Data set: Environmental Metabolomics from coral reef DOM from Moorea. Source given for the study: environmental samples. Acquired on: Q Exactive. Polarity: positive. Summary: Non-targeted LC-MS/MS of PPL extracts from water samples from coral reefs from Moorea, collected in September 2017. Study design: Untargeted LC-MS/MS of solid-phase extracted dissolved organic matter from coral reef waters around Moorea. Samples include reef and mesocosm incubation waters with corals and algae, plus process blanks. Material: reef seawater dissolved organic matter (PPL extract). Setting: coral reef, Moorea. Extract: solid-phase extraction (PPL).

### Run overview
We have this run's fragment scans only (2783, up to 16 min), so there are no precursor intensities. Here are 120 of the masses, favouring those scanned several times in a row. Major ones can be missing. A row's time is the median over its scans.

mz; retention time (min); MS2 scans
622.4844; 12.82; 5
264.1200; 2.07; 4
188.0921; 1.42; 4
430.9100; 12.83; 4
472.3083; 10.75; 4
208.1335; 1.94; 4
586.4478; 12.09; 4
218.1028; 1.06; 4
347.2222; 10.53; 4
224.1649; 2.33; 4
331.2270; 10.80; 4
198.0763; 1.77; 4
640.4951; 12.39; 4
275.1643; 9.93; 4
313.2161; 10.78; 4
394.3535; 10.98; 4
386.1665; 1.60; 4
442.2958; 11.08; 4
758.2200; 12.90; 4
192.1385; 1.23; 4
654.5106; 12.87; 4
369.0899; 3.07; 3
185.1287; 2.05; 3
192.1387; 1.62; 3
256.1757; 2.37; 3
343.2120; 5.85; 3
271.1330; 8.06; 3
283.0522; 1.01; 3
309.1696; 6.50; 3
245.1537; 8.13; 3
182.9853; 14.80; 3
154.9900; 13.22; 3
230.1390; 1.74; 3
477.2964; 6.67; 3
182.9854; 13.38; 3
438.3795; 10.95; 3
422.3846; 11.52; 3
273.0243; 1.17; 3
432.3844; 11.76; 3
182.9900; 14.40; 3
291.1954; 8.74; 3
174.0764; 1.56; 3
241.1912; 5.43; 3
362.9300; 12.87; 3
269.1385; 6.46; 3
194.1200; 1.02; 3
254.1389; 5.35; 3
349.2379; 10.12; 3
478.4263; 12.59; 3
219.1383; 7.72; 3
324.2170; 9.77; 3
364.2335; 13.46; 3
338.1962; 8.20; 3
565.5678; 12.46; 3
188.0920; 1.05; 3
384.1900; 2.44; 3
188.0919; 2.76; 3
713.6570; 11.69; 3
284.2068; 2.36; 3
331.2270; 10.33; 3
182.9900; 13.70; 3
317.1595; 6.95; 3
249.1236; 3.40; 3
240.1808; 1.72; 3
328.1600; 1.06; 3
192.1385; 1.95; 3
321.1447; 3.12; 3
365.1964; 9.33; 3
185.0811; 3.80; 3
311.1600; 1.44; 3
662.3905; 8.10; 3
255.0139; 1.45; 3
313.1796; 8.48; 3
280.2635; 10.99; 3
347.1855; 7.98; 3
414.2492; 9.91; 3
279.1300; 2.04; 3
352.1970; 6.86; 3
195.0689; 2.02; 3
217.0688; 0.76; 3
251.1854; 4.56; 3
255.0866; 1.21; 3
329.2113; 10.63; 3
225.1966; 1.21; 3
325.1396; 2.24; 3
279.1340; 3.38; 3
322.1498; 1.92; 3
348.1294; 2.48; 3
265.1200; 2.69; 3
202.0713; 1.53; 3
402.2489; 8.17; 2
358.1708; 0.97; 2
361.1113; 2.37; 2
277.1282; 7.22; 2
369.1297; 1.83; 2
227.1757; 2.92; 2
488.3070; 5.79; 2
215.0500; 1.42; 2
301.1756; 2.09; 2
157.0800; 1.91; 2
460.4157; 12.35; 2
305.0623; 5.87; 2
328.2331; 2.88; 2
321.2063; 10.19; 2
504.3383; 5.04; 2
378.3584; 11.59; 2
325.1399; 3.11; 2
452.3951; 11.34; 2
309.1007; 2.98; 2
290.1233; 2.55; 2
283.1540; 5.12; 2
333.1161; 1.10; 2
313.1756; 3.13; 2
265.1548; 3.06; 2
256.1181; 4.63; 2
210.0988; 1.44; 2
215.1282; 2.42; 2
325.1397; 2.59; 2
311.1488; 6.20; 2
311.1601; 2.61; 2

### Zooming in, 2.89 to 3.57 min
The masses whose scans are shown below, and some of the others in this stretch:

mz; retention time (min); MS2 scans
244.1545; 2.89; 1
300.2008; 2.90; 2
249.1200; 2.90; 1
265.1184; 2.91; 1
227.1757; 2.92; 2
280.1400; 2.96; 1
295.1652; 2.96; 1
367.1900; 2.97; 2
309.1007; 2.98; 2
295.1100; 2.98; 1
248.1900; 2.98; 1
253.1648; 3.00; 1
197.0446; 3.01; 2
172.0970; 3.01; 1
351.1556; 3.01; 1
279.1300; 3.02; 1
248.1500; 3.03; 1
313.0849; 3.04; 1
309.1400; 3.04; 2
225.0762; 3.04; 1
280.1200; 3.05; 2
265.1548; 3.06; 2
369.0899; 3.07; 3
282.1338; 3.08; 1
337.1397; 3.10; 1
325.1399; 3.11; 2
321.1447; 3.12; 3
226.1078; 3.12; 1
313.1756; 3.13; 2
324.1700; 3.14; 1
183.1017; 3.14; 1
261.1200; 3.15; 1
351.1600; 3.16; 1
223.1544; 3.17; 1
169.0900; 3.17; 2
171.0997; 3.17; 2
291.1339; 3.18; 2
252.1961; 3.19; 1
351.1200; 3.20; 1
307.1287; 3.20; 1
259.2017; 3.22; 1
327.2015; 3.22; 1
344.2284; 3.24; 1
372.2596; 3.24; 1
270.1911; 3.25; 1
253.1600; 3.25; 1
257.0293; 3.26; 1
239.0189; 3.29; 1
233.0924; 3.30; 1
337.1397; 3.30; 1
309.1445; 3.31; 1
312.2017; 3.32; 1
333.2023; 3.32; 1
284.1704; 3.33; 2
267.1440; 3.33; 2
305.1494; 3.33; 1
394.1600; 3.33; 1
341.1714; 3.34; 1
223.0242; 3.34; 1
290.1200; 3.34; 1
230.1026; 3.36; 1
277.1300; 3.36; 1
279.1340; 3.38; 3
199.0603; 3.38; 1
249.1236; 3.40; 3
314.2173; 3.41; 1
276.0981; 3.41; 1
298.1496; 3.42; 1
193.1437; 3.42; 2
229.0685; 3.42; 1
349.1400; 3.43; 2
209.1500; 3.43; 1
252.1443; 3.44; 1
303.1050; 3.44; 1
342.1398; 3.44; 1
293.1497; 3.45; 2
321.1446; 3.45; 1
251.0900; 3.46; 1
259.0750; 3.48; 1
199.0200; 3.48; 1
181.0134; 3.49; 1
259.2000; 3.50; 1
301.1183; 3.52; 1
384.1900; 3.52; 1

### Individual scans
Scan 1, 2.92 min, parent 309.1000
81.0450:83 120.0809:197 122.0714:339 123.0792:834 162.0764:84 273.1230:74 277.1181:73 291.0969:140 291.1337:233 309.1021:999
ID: Small ions: 122.0714 C6H8N3+, 120.0809 C8H10N+, 81.0450 C4H5N2+.

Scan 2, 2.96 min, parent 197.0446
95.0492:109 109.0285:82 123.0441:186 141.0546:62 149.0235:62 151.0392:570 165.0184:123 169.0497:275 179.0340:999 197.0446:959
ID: Ion C9H9O5+, likely [M+H]+ of C9H8O5; structure open. Confidence 0.72.
Assigned peaks: 197.0446: C9H9O5+ precursor | 179.0340: C9H7O4+ (loss of H2O) | 169.0497: C8H9O4+ (loss of CO) | 165.0184: C8H5O4+ (loss of CH4O) | 151.0392: C8H7O3+ (loss of CH2O2) | 149.0235: C8H5O3+ (loss of CH4O2) | 141.0546: C7H9O3+ (loss of C2O2) | 123.0441: C7H7O2+ (loss of C2H2O3) | 109.0285: C6H5O2+ (loss of C3H4O3) | 95.0492: C6H7O+

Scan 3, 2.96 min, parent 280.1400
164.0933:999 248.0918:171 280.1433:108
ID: Ranked ion formulas (unconfirmed): C12H18N5O3+, score 0.10. Small ions: 164.0933 C7H10N5+.

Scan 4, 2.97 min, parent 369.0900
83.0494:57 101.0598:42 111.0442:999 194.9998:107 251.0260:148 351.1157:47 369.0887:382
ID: Small ions: 111.0442 C6H7O2+, 83.0494 C5H7O+.

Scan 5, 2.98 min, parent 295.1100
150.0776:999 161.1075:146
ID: Small ions: 161.1075 C10H13N2+, 150.0776 C6H8N5+.

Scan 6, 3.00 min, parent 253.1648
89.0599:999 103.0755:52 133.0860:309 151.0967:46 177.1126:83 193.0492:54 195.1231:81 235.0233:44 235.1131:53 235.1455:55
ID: Ion C11H25O6+, likely [M+H]+ of C11H24O6; structure open. Confidence 0.97. Class: Organooxygen compounds.
Assigned peaks: 195.1231: C8H19O5+ (loss of C3H6O) | 177.1126: C8H17O4+ (loss of C3H8O2) | 151.0967: C6H15O4+ | 133.0860: C6H13O3+ | 103.0755: C5H11O2+ | 89.0599: C4H9O2+

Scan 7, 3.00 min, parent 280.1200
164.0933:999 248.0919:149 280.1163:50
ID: No annotation.

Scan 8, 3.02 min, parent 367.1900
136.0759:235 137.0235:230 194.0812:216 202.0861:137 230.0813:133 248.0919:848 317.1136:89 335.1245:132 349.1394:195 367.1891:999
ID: Small ions: 136.0759 C8H10NO+.

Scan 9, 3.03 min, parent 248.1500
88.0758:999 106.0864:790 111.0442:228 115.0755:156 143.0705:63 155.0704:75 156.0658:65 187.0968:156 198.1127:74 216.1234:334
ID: Ion C11H22NO5+, likely [M+H]+ of C11H21NO5; structure open. Confidence 0.98.
Assigned peaks: 216.1234: C10H18NO4+ (loss of CH4O) | 198.1127: C10H16NO3+ | 187.0968: C9H15O4+ (loss of C2H7NO) | 155.0704: C8H11O3+ | 143.0705: C7H11O3+ | 115.0755: C6H11O2+ | 111.0442: C6H7O2+ | 106.0864: C4H12NO2+ | 88.0758: C4H10NO+
Structure candidates for C11H21NO5 [M+H]+, most likely first: 7-[bis(2-hydroxyethyl)amino]-7-oxoheptanoic acid, O=C(O)CCCCCC(=O)N(CCO)CCO 0.08 | O=C(O)CCCCCC(=O)OCCNCCO (in silico) 0.06 | other 0.86

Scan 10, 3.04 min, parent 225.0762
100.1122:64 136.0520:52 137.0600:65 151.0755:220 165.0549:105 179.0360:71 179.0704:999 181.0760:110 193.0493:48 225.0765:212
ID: Ion C11H13O5+, likely [M+H]+ of C11H12O5; structure open. Confidence 0.96.
Assigned peaks: 225.0765: C11H13O5+ precursor | 193.0493: C10H9O4+ (loss of CH4O) | 179.0704: C10H11O3+ (loss of CH2O2) | 165.0549: C9H9O3+ (loss of C2H4O2) | 151.0755: C9H11O2+ (loss of C2H2O3) | 137.0600: C8H9O2+ (loss of C3H4O3)

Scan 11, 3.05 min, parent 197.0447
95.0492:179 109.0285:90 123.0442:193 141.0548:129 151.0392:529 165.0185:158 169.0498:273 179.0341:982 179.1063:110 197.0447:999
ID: Ion C9H9O5+, likely [M+H]+ of C9H8O5; structure open. Confidence 0.72.
Assigned peaks: 197.0447: C9H9O5+ precursor | 179.0341: C9H7O4+ (loss of H2O) | 169.0498: C8H9O4+ (loss of CO) | 165.0185: C8H5O4+ (loss of CH4O) | 151.0392: C8H7O3+ (loss of CH2O2) | 141.0548: C7H9O3+ (loss of C2O2) | 123.0442: C7H7O2+ (loss of C2H2O3) | 109.0285: C6H5O2+ (loss of C3H4O3) | 95.0492: C6H7O+

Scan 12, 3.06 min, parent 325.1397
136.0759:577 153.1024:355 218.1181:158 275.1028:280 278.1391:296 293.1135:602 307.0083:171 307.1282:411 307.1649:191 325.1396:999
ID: Ion formula C15H21N2O6+; adduct and structure open. Confidence 0.99.
Assigned peaks: 325.1396: C15H21N2O6+ precursor | 293.1135: C14H17N2O5+ (loss of CH4O) | 275.1028: C14H15N2O4+ | 218.1181: C13H16NO2+ | 153.1024: C8H13N2O+ | 136.0759: C8H10NO+

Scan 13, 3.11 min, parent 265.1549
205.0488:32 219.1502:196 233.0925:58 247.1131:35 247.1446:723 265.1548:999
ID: Ion C14H21N2O3+, likely [M+H]+ of C14H20N2O3; structure open. Confidence 0.91.
Assigned peaks: 265.1548: C14H21N2O3+ precursor | 247.1446: C14H19N2O2+ (loss of H2O) | 219.1502: C13H19N2O+ (loss of CH2O2)

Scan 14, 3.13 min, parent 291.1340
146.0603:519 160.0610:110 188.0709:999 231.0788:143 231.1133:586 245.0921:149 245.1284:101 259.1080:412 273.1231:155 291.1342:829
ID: Ion formula C15H19N2O4+; adduct and structure open. Confidence 1.00.
Assigned peaks: 291.1342: C15H19N2O4+ precursor | 273.1231: C15H17N2O3+ (loss of H2O) | 259.1080: C14H15N2O3+ (loss of CH4O) | 245.1284: C14H17N2O2+ (loss of CH2O2) | 245.0921: C13H13N2O3+ (loss of C2H6O) | 231.1133: C13H15N2O2+ (loss of C2H4O2) | 188.0709: C11H10NO2+ | 160.0610: C6H10NO4+ | 146.0603: C9H8NO+

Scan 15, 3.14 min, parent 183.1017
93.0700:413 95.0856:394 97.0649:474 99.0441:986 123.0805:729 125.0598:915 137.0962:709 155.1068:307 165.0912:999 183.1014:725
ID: Ion formula C10H15O3+; adduct and structure open. Confidence 1.00.
Assigned peaks: 183.1014: C10H15O3+ precursor | 165.0912: C10H13O2+ (loss of H2O) | 155.1068: C9H15O2+ (loss of CO) | 137.0962: C9H13O+ (loss of CH2O2) | 125.0598: C7H9O2+ (loss of C3H6O) | 123.0805: C8H11O+ (loss of C2H4O2) | 99.0441: C5H7O2+ (loss of C5H8O) | 97.0649: C6H9O+ (loss of C4H6O2) | 95.0856: C7H11+ (loss of C3H4O3) | 93.0700: C7H9+ (loss of C3H6O3)

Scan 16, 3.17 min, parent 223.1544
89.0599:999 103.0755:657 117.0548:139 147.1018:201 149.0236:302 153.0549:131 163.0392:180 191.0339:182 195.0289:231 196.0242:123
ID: Ion C10H23O5+, likely [M+H]+ of C10H22O5; structure open. Confidence 0.95.
Assigned peaks: 147.1018: C7H15O3+ (loss of C3H8O2) | 117.0548: C5H9O3+ | 103.0755: C5H11O2+ | 89.0599: C4H9O2+

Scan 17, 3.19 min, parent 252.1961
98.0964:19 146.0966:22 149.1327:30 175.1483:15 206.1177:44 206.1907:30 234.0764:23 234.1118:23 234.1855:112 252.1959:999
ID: Ion formula C15H26NO2+; adduct and structure open. Confidence 0.99.
Assigned peaks: 252.1959: C15H26NO2+ precursor | 234.1855: C15H24NO+ (loss of H2O) | 206.1907: C14H24N+ (loss of CH2O2) | 175.1483: C13H19+ (loss of C2H7NO2) | 149.1327: C11H17+ | 98.0964: C6H12N+

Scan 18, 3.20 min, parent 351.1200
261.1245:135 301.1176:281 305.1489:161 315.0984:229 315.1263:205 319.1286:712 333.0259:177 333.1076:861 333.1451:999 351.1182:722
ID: Ion formula C16H19N2O7+; adduct and structure open.

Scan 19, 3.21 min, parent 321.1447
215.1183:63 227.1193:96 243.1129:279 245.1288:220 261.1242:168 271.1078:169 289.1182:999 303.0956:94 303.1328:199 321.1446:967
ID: Ion C16H21N2O5+, likely [M+H]+ of C16H20N2O5; structure open. Confidence 0.72.
Assigned peaks: 321.1446: C16H21N2O5+ precursor | 289.1182: C15H17N2O4+ (loss of CH4O) | 271.1078: C15H15N2O3+ | 261.1242: C14H17N2O3+ (loss of C2H4O2) | 245.1288: C14H17N2O2+ (loss of C2H4O3) | 243.1129: C14H15N2O2+ (loss of C2H6O3) | 215.1183: C13H15N2O+

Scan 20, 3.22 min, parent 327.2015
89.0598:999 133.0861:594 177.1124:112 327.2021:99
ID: Ion formula C14H31O8+; adduct and structure open. Confidence 1.00. Class: Organooxygen compounds.
Assigned peaks: 327.2021: C14H31O8+ precursor | 177.1124: C8H17O4+ | 133.0861: C6H13O3+ | 89.0598: C4H9O2+

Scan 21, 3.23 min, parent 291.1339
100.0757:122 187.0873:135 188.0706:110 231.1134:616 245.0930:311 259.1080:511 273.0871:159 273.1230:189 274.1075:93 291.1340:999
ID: Ion C15H19N2O4+, likely [M+H]+ of C15H18N2O4; structure open. Confidence 0.88.
Assigned peaks: 291.1340: C15H19N2O4+ precursor | 274.1075: C15H16NO4+ (loss of NH3) | 273.1230: C15H17N2O3+ (loss of H2O) | 259.1080: C14H15N2O3+ (loss of CH4O) | 245.0930: C13H13N2O3+ (loss of C2H6O) | 231.1134: C13H15N2O2+ (loss of C2H4O2) | 188.0706: C11H10NO2+ | 187.0873: C11H11N2O+ | 100.0757: C5H10NO+

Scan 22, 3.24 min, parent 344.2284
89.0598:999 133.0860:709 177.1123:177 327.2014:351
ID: Best structure, with high confidence: heptaethylene glycol, OCCOCCOCCOCCOCCOCCOCCO (C14H30O8, [M+NH4]+). Confidence 0.96. Class: Organooxygen compounds.
Assigned peaks: 327.2014: C14H31O8+ (loss of NH3) | 177.1123: C8H17O4+ (*CCOCCOCCOCCO) | 133.0860: C6H13O3+ (*CCOCCOCCO) | 89.0598: C4H9O2+ (*CCOCCO)
Structure candidates for C14H30O8 [M+NH4]+, most likely first: heptaethylene glycol, OCCOCCOCCOCCOCCOCCOCCO 0.96 | other 0.04

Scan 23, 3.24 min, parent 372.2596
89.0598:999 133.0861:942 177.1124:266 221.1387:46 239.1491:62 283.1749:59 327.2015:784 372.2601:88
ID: Ion C16H38NO8+, likely [M+NH4]+ of C16H34O8; structure open. Confidence 0.96. Class: Organooxygen compounds.
Assigned peaks: 372.2601: C16H38NO8+ precursor | 327.2015: C14H31O8+ (loss of C2H7N) | 283.1749: C12H27O7+ (loss of C4H11NO) | 239.1491: C10H23O6+ | 177.1124: C8H17O4+ | 133.0861: C6H13O3+ | 89.0598: C4H9O2+
Structure candidates for C16H34O8 [M+NH4]+, most likely first: CCOCCOCCOCCOCCOCCOCCOCCO 0.20 | other 0.80

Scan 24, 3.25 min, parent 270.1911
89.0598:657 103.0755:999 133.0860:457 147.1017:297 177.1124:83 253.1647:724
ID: Best structure, with high confidence: 2,5,8,11,14-Pentaoxahexadecan-16-ol, COCCOCCOCCOCCOCCO (C11H24O6, [M+NH4]+). Confidence 0.95.
Assigned peaks: 253.1647: C11H25O6+ (loss of NH3) | 177.1124: C8H17O4+ | 147.1017: C7H15O3+ (*CCOCCOCCOC) | 133.0860: C6H13O3+ | 103.0755: C5H11O2+ (*CCOCCOC) | 89.0598: C4H9O2+
Structure candidates for C11H24O6 [M+NH4]+, most likely first: 2,5,8,11,14-Pentaoxahexadecan-16-ol, COCCOCCOCCOCCOCCO 0.95 | other 0.05

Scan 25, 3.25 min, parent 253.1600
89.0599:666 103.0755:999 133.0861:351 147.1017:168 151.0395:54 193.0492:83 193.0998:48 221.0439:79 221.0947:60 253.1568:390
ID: Small ions: 147.1017 C7H15O3+, 133.0861 C6H13O3+, 103.0755 C5H11O2+, 89.0599 C4H9O2+.

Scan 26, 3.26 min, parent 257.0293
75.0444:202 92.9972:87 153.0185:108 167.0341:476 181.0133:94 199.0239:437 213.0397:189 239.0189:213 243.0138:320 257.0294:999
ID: Ion formula C10H9O8+; adduct and structure open. Confidence 0.99.
Assigned peaks: 257.0294: C10H9O8+ precursor | 243.0138: C9H7O8+ (loss of CH2) | 239.0189: C10H7O7+ (loss of H2O) | 213.0397: C9H9O6+ (loss of CO2) | 199.0239: C8H7O6+ (loss of C2H2O2) | 181.0133: C8H5O5+ (loss of C2H4O3) | 167.0341: C8H7O4+ (loss of C2H2O4) | 153.0185: C7H5O4+

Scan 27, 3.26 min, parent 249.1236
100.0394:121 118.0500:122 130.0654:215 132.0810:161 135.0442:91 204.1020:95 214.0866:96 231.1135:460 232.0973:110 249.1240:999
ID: Ion C13H17N2O3+, likely [M+H]+ of C13H16N2O3; structure open. Confidence 0.83.
Assigned peaks: 249.1240: C13H17N2O3+ precursor | 232.0973: C13H14NO3+ (loss of NH3) | 231.1135: C13H15N2O2+ (loss of H2O) | 214.0866: C13H12NO2+ (loss of H2O + NH3) | 204.1020: C12H14NO2+ (loss of CH3NO) | 135.0442: C8H7O2+ | 132.0810: C9H10N+ | 130.0654: C9H8N+ | 118.0500: C4H8NO3+ | 100.0394: C4H6NO2+
Structure candidates for C13H16N2O3 [M+H]+, most likely first: CC(NCCc1c[nH]c2ccc(O)cc12)C(=O)O 0.06 | 2-amino-4-hydroxy-5-(1H-indol-3-yl)pentanoic acid, NC(CC(O)Cc1c[nH]c2ccccc12)C(=O)O 0.04 | other 0.90

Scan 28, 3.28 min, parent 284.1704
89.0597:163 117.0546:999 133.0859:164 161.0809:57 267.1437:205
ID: [M+NH4]+ of C11H22O7; best candidate, uncertain: COC(=O)COCCOCCOCCOCCO. Confidence 0.69.
Assigned peaks: 267.1437: C11H23O7+ (loss of NH3) | 133.0859: C6H13O3+ | 117.0546: C5H9O3+ | 89.0597: C4H9O2+
Structure candidates for C11H22O7 [M+NH4]+, most likely first: COC(=O)COCCOCCOCCOCCO 0.69 | other 0.31

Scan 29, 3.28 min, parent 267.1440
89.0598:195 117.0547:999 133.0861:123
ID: Elutes with scan 28, and the two masses fit one molecule, C11H22O7, as [M+NH4]+ there and [M+H]+ here. The ion is then C11H23O7+.
Assigned peaks: 133.0861: C6H13O3+ | 117.0547: C5H9O3+ | 89.0598: C4H9O2+
Structure candidates for C11H22O7 [M+H]+, most likely first: COC(=O)COCCOCCOCCOCCO 0.37 | other 0.63

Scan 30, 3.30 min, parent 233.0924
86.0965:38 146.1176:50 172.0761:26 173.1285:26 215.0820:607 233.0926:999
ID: Ion C12H13N2O3+, likely [M+H]+ of C12H12N2O3; structure open. Confidence 0.76.
Assigned peaks: 233.0926: C12H13N2O3+ precursor | 215.0820: C12H11N2O2+ (loss of H2O) | 172.0761: C11H10NO+ (loss of CH3NO2)

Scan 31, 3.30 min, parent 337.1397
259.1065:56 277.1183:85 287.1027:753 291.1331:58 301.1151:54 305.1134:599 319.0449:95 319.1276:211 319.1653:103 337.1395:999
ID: Ion formula C16H21N2O6+; adduct and structure open. Confidence 0.98.
Assigned peaks: 337.1395: C16H21N2O6+ precursor | 305.1134: C15H17N2O5+ (loss of CH4O) | 287.1027: C15H15N2O4+ | 277.1183: C14H17N2O4+ (loss of C2H4O2)

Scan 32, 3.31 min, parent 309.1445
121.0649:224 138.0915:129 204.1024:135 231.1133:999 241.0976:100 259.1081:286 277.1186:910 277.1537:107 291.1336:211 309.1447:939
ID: Ion C15H21N2O5+, likely [M+H]+ of C15H20N2O5; structure open. Confidence 0.83.
Assigned peaks: 309.1447: C15H21N2O5+ precursor | 291.1336: C15H19N2O4+ (loss of H2O) | 277.1186: C14H17N2O4+ (loss of CH4O) | 259.1081: C14H15N2O3+ | 241.0976: C14H13N2O2+ | 231.1133: C13H15N2O2+ (loss of C2H6O3) | 204.1024: C12H14NO2+ | 138.0915: C8H12NO+ | 121.0649: C8H9O+

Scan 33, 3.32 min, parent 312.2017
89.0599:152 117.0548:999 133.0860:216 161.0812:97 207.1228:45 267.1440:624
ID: Ion C13H30NO7+, likely [M+NH4]+ of C13H26O7; structure open. Confidence 0.92.
Assigned peaks: 267.1440: C11H23O7+ (loss of C2H7N) | 207.1228: C9H19O5+ | 161.0812: C7H13O4+ | 133.0860: C6H13O3+ | 117.0548: C5H9O3+ | 89.0599: C4H9O2+
Structure candidates for C13H26O7 [M+NH4]+, most likely first: CCOCCOCCOCCOCCOCC(=O)OC 0.08 | CCOC(=O)CCOCCOCCOCCOCCO 0.07 | other 0.85

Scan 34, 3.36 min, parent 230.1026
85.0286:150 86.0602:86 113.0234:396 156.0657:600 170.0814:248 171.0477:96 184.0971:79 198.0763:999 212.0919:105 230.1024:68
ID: Ion C10H16NO5+, likely [M+H]+ of C10H15NO5; structure open. Confidence 0.86.
Assigned peaks: 230.1024: C10H16NO5+ precursor | 212.0919: C10H14NO4+ (loss of H2O) | 198.0763: C9H12NO4+ (loss of CH4O) | 184.0971: C9H14NO3+ (loss of CH2O2) | 170.0814: C8H12NO3+ (loss of C2H4O2) | 156.0657: C7H10NO3+ (loss of C3H6O2) | 113.0234: C5H5O3+ | 86.0602: C4H8NO+ | 85.0286: C4H5O2+
Structure candidates for C10H15NO5 [M+H]+, most likely first: COC(=O)C=CC(=O)NC(C(=O)O)C(C)C 0.11 | other 0.89

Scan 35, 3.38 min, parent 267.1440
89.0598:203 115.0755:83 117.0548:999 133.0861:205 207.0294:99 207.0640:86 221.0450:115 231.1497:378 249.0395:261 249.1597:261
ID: Comes out with scan 28, and the two masses fit one molecule, C11H22O7, as [M+NH4]+ there and [M+H]+ here. The ion is then C11H23O7+.
Assigned peaks: 133.0861: C6H13O3+ | 117.0548: C5H9O3+ | 115.0755: C6H11O2+ | 89.0598: C4H9O2+

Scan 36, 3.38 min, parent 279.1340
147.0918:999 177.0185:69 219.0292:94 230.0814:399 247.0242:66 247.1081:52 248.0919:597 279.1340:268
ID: Ion formula C14H19N2O4+; adduct and structure open. Confidence 0.96.
Assigned peaks: 279.1340: C14H19N2O4+ precursor | 248.0919: C13H14NO4+ (loss of CH5N) | 247.1081: C13H15N2O3+ (loss of CH4O) | 230.0814: C13H12NO3+ | 177.0185: C9H5O4+ | 147.0918: C9H11N2+

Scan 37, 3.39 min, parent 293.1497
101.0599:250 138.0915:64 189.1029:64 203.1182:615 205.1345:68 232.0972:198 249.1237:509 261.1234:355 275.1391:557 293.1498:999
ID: Ion formula C15H21N2O4+; adduct and structure open. Confidence 0.98.
Assigned peaks: 293.1498: C15H21N2O4+ precursor | 275.1391: C15H19N2O3+ (loss of H2O) | 261.1234: C14H17N2O3+ (loss of CH4O) | 249.1237: C13H17N2O3+ (loss of C2H4O) | 232.0972: C13H14NO3+ (loss of C2H7NO) | 205.1345: C12H17N2O+ (loss of C3H4O3) | 203.1182: C12H15N2O+ (loss of C3H6O3) | 189.1029: C11H13N2O+ | 138.0915: C8H12NO+ | 101.0599: C5H9O2+

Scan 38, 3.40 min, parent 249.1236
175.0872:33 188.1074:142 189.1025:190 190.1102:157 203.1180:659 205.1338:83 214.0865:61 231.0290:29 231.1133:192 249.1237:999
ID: Ion formula C13H17N2O3+; adduct and structure open. Confidence 0.99.
Assigned peaks: 249.1237: C13H17N2O3+ precursor | 231.1133: C13H15N2O2+ (loss of H2O) | 214.0865: C13H12NO2+ (loss of H2O + NH3) | 205.1338: C12H17N2O+ (loss of CO2) | 203.1180: C12H15N2O+ (loss of CH2O2) | 190.1102: C11H14N2O+• | 189.1025: C11H13N2O+ (loss of C2H4O2) | 188.1074: C12H14NO+ (loss of CH3NO2) | 175.0872: C10H11N2O+ (loss of C3H6O2)

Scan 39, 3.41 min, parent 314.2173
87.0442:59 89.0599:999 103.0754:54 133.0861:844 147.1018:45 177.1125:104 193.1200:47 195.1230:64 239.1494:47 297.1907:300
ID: Ion C13H32NO7+, likely [M+NH4]+ of C13H28O7; structure open. Confidence 0.98.
Assigned peaks: 297.1907: C13H29O7+ (loss of NH3) | 239.1494: C10H23O6+ (loss of C3H9NO) | 195.1230: C8H19O5+ | 147.1018: C7H15O3+ | 133.0861: C6H13O3+ | 103.0754: C5H11O2+ | 89.0599: C4H9O2+ | 87.0442: C4H7O2+

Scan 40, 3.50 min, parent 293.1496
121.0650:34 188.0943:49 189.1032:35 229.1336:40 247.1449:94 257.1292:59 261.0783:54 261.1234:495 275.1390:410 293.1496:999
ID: Ion formula C15H21N2O4+; adduct and structure open. Confidence 0.99.
Assigned peaks: 293.1496: C15H21N2O4+ precursor | 275.1390: C15H19N2O3+ (loss of H2O) | 261.1234: C14H17N2O3+ (loss of CH4O) | 257.1292: C15H17N2O2+ (loss of 2 H2O) | 247.1449: C14H19N2O2+ (loss of CH2O2) | 229.1336: C14H17N2O+ (loss of CH2O2 + H2O) | 189.1032: C11H13N2O+ | 121.0650: C8H9O+

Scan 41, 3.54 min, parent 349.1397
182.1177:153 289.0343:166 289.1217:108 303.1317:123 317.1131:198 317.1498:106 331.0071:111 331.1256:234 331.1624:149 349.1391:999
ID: Tentative composition C17H21N2O6+. This spectrum alone may not be enough to confirm it.

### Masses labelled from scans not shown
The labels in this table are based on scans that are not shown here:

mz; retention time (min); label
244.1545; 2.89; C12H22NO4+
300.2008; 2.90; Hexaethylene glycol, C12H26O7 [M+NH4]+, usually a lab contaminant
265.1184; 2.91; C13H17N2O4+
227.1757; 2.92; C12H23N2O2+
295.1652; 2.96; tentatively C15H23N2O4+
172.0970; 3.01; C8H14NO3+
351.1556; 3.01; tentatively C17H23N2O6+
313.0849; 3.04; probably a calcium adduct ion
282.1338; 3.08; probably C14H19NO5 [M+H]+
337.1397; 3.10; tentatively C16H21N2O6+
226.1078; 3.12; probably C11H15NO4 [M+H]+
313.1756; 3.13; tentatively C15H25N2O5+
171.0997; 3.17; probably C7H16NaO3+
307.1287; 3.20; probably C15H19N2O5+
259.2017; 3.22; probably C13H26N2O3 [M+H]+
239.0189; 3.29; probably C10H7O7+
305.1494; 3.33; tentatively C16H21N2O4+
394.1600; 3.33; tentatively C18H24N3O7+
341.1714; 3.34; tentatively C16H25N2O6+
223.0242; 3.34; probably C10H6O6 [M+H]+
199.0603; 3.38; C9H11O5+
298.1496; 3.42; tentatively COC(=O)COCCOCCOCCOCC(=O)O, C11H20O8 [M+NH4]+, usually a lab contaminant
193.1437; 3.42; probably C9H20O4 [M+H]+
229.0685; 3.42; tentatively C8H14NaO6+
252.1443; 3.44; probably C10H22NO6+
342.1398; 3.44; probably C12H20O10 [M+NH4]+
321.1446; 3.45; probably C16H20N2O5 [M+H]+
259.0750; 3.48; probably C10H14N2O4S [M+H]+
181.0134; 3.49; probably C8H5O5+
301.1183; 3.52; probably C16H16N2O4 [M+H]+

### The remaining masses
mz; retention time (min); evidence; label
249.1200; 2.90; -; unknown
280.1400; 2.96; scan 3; unknown
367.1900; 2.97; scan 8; unknown
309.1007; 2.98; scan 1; unknown
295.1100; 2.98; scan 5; unknown
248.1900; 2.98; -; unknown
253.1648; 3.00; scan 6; probably C11H24O6 [M+H]+
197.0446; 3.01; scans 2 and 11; probably C9H8O5 [M+H]+
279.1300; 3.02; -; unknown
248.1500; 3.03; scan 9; probably C11H21NO5 [M+H]+
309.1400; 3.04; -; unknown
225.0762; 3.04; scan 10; probably C11H12O5 [M+H]+
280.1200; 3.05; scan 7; unknown
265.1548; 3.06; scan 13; probably C14H20N2O3 [M+H]+
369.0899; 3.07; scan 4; unknown
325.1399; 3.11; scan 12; C15H21N2O6+
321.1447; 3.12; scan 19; probably C16H20N2O5 [M+H]+
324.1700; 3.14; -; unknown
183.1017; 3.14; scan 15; C10H15O3+
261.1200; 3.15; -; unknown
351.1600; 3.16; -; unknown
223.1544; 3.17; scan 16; probably C10H22O5 [M+H]+
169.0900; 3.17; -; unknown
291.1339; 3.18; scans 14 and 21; probably C15H18N2O4 [M+H]+
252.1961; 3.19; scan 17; C15H26NO2+
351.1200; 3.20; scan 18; probably C16H19N2O7+
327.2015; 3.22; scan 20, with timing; probably [M+H]+ of the molecule that gives 344.2284 (heptaethylene glycol), usually a lab contaminant
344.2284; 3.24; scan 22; heptaethylene glycol, C14H30O8 [M+NH4]+, usually a lab contaminant
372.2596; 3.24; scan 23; probably C16H34O8 [M+NH4]+, in a PEG-type series, so probably a contaminant
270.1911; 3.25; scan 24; 2,5,8,11,14-Pentaoxahexadecan-16-ol, C11H24O6 [M+NH4]+, usually a lab contaminant
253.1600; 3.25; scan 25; unknown
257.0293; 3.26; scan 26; C10H9O8+
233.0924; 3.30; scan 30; probably C12H12N2O3 [M+H]+
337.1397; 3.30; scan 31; C16H21N2O6+
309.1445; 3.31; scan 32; probably C15H20N2O5 [M+H]+
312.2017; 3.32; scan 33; probably C13H26O7 [M+NH4]+
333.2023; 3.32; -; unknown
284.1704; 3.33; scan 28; tentatively COC(=O)COCCOCCOCCOCCO, C11H22O7 [M+NH4]+, usually a lab contaminant
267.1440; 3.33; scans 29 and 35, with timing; probably [M+H]+ of the molecule that gives 284.1704 (tentatively COC(=O)COCCOCCOCCOCCO), usually a lab contaminant
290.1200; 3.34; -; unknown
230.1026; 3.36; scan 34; probably C10H15NO5 [M+H]+
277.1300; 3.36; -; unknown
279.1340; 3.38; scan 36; C14H19N2O4+
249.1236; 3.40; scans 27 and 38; probably C13H16N2O3 [M+H]+
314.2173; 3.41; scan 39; probably C13H28O7 [M+NH4]+, in a PEG-type series, so probably a contaminant
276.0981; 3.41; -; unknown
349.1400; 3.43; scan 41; tentatively C17H21N2O6+
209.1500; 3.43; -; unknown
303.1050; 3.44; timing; probably [M+Na]+ of the molecule that gives 298.1496 (tentatively COC(=O)COCCOCCOCCOCC(=O)O), usually a lab contaminant
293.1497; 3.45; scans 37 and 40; C15H21N2O4+
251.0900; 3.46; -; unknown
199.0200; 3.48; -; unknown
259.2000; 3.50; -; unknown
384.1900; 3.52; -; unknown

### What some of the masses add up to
- At 3.24 min, 2 masses probably come from one molecule, heptaethylene glycol (C14H30O8), usually a lab contaminant: 344.2284 [M+NH4]+ and 327.2015 [M+H]+.
- At 3.33 min, 2 masses probably come from one molecule, tentatively COC(=O)COCCOCCOCCOCCO (C11H22O7), usually a lab contaminant: 284.1704 [M+NH4]+ and 267.1440 [M+H]+.
- At 3.42 min, 2 masses probably come from one molecule, tentatively COC(=O)COCCOCCOCCOCC(=O)O (C11H20O8), usually a lab contaminant: 298.1496 [M+NH4]+ and 303.1050 [M+Na]+.